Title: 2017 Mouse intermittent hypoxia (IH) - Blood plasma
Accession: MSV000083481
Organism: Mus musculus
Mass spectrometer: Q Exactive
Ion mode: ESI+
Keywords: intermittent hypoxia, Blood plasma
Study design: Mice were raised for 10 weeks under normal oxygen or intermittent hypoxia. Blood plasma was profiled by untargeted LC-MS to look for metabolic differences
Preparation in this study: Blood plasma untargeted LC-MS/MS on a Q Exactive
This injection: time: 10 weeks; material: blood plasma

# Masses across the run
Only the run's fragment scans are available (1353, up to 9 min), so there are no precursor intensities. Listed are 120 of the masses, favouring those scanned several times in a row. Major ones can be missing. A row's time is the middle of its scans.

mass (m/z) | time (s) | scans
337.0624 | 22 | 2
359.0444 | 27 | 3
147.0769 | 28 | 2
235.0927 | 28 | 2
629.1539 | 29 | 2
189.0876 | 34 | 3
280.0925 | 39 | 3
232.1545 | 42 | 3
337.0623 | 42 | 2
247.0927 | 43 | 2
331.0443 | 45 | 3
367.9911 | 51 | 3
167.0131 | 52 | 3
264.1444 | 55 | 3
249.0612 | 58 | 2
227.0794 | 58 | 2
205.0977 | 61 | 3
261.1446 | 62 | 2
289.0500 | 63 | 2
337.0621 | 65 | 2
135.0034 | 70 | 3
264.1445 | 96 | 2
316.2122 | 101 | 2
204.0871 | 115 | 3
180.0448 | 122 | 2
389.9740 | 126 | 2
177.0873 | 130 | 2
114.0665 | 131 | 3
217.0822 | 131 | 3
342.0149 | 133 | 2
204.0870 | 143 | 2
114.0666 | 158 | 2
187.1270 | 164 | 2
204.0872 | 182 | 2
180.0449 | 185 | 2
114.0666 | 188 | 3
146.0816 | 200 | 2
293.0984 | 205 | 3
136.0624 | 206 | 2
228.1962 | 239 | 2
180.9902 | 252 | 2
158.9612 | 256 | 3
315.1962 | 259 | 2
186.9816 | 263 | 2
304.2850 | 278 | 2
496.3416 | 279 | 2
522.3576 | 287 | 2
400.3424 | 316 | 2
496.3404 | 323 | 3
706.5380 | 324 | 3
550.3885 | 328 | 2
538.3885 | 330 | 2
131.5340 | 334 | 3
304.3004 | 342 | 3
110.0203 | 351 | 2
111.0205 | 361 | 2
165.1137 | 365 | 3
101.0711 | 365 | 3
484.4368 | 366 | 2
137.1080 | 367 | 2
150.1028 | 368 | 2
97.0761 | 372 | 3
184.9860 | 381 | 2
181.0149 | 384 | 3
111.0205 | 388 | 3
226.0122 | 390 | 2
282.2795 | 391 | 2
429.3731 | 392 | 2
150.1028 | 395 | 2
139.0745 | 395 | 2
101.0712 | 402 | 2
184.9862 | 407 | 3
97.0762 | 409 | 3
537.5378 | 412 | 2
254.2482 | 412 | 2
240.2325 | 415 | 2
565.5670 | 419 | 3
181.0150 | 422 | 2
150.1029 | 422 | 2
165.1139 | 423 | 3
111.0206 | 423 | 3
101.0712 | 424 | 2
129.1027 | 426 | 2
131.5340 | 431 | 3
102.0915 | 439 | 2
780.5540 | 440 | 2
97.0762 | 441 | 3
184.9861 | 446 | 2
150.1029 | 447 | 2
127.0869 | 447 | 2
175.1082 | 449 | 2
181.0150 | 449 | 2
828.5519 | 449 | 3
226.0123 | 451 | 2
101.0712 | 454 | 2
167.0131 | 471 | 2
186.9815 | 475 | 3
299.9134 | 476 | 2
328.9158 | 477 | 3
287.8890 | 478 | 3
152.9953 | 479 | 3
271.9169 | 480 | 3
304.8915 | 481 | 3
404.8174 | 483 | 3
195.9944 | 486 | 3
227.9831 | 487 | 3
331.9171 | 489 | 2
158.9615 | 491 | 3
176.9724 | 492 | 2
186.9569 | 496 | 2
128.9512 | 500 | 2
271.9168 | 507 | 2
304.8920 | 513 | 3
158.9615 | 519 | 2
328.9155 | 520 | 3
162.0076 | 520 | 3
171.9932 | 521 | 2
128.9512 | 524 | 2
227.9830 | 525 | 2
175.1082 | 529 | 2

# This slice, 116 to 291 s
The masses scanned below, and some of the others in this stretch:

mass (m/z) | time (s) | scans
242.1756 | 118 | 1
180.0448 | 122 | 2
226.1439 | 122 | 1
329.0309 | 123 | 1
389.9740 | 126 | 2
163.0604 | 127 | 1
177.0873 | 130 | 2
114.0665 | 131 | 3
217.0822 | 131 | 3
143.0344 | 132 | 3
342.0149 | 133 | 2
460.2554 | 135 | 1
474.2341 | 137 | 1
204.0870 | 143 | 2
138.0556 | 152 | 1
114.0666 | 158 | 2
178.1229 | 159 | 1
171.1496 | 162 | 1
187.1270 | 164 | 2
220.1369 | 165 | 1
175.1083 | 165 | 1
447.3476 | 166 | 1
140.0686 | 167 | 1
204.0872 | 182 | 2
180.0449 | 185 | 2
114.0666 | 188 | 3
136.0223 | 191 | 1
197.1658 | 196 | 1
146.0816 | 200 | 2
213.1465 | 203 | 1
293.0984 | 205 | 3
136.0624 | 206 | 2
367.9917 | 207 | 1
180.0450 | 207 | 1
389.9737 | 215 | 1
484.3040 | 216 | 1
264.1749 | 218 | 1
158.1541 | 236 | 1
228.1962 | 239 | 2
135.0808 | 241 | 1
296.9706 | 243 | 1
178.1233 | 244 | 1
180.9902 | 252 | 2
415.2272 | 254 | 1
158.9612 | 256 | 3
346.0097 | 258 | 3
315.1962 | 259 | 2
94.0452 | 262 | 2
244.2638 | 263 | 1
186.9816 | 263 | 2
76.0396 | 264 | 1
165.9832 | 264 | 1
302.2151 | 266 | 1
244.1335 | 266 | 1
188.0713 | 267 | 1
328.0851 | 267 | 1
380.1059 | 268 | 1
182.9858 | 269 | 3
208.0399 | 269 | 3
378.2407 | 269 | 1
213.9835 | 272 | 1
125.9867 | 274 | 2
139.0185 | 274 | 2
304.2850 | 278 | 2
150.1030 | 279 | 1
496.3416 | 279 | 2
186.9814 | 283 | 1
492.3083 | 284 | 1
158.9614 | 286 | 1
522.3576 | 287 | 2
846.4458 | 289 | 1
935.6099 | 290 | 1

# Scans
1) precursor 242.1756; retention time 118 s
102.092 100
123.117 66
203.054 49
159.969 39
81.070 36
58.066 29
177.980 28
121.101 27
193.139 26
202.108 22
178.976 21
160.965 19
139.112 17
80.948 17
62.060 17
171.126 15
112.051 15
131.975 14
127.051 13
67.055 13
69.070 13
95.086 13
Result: Ion formula probably C13H24NO3+.
Assigned peaks:
- 139.112 C9H15O+
- 123.117 C9H15+
- 121.101 C9H13+
- 95.086 C7H11+
- 81.070 C6H9+
- 69.070 C5H9+
- 67.055 C5H7+

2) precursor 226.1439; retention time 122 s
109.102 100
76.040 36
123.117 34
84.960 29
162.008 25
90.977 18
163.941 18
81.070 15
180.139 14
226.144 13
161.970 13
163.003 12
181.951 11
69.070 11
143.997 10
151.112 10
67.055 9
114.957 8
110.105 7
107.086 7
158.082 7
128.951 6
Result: C12H20NO3+; most likely C12H19NO3 as [M+H]+. No structure assigned. Likely class: Carboxylic acids and derivatives.
Assigned peaks:
- 226.144 precursor
- 180.139 C11H18NO+ loss of CH2O2
- 158.082 C7H12NO3+ loss of C5H8
- 151.112 C10H15O+ loss of C2H5NO2
- 123.117 C9H15+
- 109.102 C8H13+
- 107.086 C8H11+
- 81.070 C6H9+
- 76.040 C2H6NO2+
- 69.070 C5H9+
- 67.055 C5H7+

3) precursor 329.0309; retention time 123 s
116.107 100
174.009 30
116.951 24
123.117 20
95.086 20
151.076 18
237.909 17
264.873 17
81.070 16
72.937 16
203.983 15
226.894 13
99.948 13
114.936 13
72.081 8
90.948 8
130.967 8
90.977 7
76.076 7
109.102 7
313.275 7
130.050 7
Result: Reads as inorganic or metal-containing ion. This scan alone may not settle the call.

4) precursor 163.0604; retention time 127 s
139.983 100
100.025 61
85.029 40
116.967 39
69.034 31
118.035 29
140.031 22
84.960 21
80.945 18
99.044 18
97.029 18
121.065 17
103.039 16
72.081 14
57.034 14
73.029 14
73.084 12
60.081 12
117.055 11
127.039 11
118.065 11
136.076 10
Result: Composition C6H11O5+; not identified further. Some main peaks are unassigned, so the spectrum may be mixed.

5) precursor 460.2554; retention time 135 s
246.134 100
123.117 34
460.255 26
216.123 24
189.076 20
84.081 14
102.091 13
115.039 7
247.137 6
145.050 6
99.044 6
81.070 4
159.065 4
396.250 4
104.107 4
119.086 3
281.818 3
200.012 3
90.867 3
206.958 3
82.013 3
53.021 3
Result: C22H38NO9+; most likely C22H37NO9 as [M+H]+. No structure assigned.
Ranked candidates for C22H37NO9 [M+H]+:
- COC(=O)CCC(=O)OC1CC(C)(C)N(CCOC(=O)CCC(=O)OCCO)C(C)(C)C1 (in silico): 0.20
- none of these: 0.80
Assigned peaks:
- 460.255 precursor
- 246.134 C11H20NO5+
- 216.123 C10H18NO4+
- 189.076 C8H13O5+
- 159.065 C7H11O4+
- 145.050 C6H9O4+
- 123.117 C9H15+
- 115.039 C5H7O3+
- 102.091 C5H12NO+
- 99.044 C5H7O2+
- 84.081 C5H10N+
- 81.070 C6H9+

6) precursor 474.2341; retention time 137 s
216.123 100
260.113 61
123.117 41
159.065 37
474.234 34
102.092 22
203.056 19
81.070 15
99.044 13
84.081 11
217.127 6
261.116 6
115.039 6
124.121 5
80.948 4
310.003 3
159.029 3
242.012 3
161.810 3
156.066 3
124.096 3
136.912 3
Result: Ion formula probably C22H36NO10+.
Assigned peaks:
- 474.234 precursor
- 260.113 C11H18NO6+
- 216.123 C10H18NO4+
- 203.056 C8H11O6+
- 159.065 C7H11O4+
- 123.117 C9H15+
- 115.039 C5H7O3+
- 102.092 C5H12NO+
- 99.044 C5H7O2+
- 84.081 C5H10N+
- 81.070 C6H9+

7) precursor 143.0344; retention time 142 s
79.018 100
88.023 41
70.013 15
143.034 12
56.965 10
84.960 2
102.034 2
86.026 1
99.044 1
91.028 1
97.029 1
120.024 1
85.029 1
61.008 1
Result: Ion formula probably C6H7O4+. This scan alone may not settle the call.
Assigned peaks:
- 143.034 precursor
- 79.018 C5H3O+ loss of CH2O2 + H2O

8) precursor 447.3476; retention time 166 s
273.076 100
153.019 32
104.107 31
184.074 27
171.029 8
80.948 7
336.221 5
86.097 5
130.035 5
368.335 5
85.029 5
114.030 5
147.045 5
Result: By mass alone: 104.107 C5H14NO+, 86.097 C5H12N+. Possible markers: 104.107 (choline). Formula: undetermined. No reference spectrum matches.

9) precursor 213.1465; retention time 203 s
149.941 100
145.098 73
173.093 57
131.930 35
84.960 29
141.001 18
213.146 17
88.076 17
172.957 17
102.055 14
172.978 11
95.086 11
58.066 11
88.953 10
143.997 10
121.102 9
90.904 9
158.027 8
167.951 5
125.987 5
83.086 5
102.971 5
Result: Ion formula probably C10H22NaO3+. Another ion of the same compound would help confirm this. Some main peaks are unassigned, so the spectrum may be mixed.

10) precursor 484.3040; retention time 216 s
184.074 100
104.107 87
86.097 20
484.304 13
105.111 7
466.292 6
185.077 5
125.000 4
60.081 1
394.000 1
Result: A weak lead: LPC 14:0;O, C22H46NO8P, [M+H]+.
Assigned peaks:
- 484.304 precursor
- 466.292 C22H45NO7P+ loss of H2O
- 184.074 C5H15NO4P+
- 104.107 C5H14NO+
- 86.097 C5H12N+

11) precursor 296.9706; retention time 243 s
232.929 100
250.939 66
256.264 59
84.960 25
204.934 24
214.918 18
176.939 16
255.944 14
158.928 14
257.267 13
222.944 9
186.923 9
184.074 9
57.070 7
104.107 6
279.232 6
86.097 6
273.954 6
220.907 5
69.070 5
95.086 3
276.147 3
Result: Reads as inorganic or metal-containing ion.

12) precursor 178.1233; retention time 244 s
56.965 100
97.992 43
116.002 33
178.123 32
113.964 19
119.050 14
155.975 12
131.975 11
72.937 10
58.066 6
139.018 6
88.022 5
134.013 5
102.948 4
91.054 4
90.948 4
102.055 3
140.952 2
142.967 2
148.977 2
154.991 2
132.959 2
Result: Ion formula probably C11H16NO+. This spectrum alone may not be enough to confirm it. Some main peaks are unassigned, so the spectrum may be mixed.

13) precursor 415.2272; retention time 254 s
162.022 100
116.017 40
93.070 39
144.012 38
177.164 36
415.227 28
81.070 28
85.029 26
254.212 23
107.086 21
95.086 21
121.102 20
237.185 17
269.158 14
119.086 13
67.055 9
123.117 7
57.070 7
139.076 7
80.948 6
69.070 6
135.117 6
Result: By mass alone: 135.117 C10H15+, 123.117 C9H15+, 121.102 C9H13+, 119.086 C9H11+, 107.086 C8H11+, 95.086 C7H11+, 93.070 C7H9+, 85.029 C4H5O2+, 81.070 C6H9+, 69.070 C5H9+, 67.055 C5H7+, 57.070 C4H9+. Ranked ion formulas (unconfirmed): C20H35N2O5S+, score 0.38. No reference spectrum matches.

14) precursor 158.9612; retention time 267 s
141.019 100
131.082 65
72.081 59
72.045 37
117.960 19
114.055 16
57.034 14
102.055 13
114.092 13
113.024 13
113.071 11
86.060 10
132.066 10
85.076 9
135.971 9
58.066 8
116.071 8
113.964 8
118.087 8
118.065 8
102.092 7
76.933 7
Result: Formula: undetermined. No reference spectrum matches.

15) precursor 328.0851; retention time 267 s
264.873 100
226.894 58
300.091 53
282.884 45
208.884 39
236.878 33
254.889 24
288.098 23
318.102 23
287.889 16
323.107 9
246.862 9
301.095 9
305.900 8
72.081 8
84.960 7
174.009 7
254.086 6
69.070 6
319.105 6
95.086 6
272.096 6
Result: Mass differences fit CO to 300.091. By mass alone: 95.086 C7H11+, 72.081 C4H10N+, 69.070 C5H9+. Formula: undetermined. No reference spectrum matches.

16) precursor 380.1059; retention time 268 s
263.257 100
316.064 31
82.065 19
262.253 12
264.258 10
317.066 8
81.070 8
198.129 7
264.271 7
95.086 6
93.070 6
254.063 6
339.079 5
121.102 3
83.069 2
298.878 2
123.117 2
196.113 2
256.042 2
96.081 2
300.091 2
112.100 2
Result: By mass alone: 95.086 C7H11+, 93.070 C7H9+, 82.065 C5H8N+, 81.070 C6H9+. Formula: undetermined. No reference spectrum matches.

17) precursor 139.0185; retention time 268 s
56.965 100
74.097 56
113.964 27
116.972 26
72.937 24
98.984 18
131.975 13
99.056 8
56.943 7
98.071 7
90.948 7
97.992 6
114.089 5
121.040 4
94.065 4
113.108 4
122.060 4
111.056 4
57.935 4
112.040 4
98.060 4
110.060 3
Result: Formula: undetermined. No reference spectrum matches.

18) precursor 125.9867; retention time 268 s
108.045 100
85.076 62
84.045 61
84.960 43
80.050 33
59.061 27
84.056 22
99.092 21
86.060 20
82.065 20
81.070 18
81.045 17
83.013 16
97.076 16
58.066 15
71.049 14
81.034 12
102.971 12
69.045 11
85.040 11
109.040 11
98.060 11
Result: Formula: undetermined. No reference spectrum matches.

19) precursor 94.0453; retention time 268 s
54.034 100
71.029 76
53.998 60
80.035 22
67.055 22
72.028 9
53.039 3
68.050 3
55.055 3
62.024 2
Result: Formula: undetermined. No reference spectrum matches.

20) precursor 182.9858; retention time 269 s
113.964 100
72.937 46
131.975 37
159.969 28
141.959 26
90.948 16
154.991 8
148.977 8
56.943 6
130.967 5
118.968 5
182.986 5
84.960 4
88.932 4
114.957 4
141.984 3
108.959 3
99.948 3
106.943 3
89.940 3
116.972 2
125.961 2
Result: Reads as inorganic or metal-containing ion.

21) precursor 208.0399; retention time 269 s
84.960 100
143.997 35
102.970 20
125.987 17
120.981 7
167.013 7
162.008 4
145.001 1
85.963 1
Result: Reads as calcium adduct ion (CaC7H10N3O2+).

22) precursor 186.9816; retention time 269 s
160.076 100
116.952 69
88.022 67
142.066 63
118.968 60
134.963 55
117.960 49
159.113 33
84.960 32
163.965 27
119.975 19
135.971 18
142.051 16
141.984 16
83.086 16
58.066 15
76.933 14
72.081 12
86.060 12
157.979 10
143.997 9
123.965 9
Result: Reads as inorganic or metal-containing ion. This scan alone may not settle the call.

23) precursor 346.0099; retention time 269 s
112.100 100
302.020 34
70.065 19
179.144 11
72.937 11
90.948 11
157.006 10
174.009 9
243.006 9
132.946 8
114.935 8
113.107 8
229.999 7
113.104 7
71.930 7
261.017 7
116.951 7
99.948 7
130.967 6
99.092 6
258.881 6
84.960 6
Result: Reads as iron adduct ion (FeC10H14N2O8+).

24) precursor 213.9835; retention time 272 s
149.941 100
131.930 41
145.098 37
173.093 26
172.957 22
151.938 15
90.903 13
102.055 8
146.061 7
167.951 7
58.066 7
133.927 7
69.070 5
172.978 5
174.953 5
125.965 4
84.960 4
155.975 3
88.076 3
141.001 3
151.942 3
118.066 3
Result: Reads as inorganic or metal-containing ion.

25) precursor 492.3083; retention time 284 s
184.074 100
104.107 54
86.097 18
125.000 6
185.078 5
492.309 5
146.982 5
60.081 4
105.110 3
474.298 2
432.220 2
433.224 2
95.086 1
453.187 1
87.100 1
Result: A weak lead: LPC 16:2, C24H46NO7P, [M+H]+.
Assigned peaks:
- 492.309 precursor
- 184.074 C5H15NO4P+
- 125.000 C2H6O4P+
- 104.107 C5H14NO+
- 86.097 C5H12N+
- 60.081 C3H10N+

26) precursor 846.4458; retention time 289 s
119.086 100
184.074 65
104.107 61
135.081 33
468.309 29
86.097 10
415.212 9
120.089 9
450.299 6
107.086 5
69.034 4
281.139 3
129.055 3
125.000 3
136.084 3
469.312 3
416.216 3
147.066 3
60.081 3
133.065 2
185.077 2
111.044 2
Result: By mass alone: 135.081 C9H11O+, 119.086 C9H11+, 104.107 C5H14NO+, 86.097 C5H12N+. Possible markers: 104.107 (choline). Formula: undetermined. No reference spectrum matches.

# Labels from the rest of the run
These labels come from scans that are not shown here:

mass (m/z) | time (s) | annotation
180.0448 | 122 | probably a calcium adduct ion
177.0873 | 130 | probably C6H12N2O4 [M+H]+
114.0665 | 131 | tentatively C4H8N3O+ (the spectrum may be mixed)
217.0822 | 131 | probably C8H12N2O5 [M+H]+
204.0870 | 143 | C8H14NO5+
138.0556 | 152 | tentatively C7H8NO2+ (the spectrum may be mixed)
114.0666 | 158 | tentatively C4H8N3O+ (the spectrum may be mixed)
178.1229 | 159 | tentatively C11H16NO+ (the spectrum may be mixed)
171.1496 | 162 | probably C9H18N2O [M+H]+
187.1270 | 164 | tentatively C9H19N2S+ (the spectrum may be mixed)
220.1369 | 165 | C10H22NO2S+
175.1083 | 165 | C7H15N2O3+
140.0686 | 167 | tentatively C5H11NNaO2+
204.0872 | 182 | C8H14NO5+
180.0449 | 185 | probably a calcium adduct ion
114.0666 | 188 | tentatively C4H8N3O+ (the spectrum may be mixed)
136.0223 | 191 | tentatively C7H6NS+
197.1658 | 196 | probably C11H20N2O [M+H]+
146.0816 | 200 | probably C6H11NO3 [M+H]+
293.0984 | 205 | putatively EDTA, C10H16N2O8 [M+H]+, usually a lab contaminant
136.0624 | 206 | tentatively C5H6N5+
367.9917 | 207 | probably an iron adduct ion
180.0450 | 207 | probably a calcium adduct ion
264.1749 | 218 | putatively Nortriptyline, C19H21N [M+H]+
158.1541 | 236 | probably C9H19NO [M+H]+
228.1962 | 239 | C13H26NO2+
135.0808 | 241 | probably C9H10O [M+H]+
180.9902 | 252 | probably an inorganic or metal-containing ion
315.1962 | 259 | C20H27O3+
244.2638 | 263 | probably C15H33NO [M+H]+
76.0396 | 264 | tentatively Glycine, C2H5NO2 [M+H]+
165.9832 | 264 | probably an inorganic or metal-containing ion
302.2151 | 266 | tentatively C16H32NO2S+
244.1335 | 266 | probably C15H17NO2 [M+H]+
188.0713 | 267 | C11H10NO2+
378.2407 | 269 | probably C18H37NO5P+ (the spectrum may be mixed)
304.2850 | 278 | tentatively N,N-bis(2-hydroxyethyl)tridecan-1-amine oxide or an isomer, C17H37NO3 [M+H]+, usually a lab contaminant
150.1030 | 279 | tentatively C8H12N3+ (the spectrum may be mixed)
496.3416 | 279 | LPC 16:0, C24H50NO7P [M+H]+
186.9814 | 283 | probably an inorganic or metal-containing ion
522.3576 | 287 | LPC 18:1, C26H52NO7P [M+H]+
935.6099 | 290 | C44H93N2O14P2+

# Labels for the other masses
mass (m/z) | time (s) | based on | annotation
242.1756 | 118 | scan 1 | tentatively C13H24NO3+
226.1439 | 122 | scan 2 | probably C12H19NO3 [M+H]+
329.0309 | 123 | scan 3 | probably an inorganic or metal-containing ion
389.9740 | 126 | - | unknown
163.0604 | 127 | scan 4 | probably C6H11O5+ (the spectrum may be mixed)
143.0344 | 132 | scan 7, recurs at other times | tentatively C6H7O4+ (perhaps background, or a peak's tail)
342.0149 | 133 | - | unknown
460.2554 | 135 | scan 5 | probably C22H37NO9 [M+H]+
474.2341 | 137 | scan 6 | tentatively C22H36NO10+
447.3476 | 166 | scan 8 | unknown
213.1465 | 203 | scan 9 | tentatively C10H22NaO3+ (the spectrum may be mixed)
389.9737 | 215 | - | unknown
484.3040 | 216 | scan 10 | tentatively LPC 14:0;O, C22H46NO8P [M+H]+
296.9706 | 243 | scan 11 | probably an inorganic or metal-containing ion
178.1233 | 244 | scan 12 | tentatively C11H16NO+ (the spectrum may be mixed)
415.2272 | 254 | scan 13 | unknown
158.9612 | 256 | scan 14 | unknown
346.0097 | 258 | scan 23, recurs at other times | probably an iron adduct ion (perhaps background, or a peak's tail)
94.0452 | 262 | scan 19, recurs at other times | unknown (perhaps background, or a peak's tail)
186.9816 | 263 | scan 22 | probably an inorganic or metal-containing ion
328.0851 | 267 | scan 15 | unknown
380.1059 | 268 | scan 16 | unknown
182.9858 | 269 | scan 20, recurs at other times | probably an inorganic or metal-containing ion (perhaps background, or a peak's tail)
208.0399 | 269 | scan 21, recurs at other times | probably a calcium adduct ion (perhaps background, or a peak's tail)
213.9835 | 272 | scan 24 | probably an inorganic or metal-containing ion
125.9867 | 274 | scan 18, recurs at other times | unknown (perhaps background, or a peak's tail)
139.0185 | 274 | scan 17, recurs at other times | unknown (perhaps background, or a peak's tail)
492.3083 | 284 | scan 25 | tentatively LPC 16:2, C24H46NO7P [M+H]+
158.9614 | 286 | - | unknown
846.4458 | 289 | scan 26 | unknown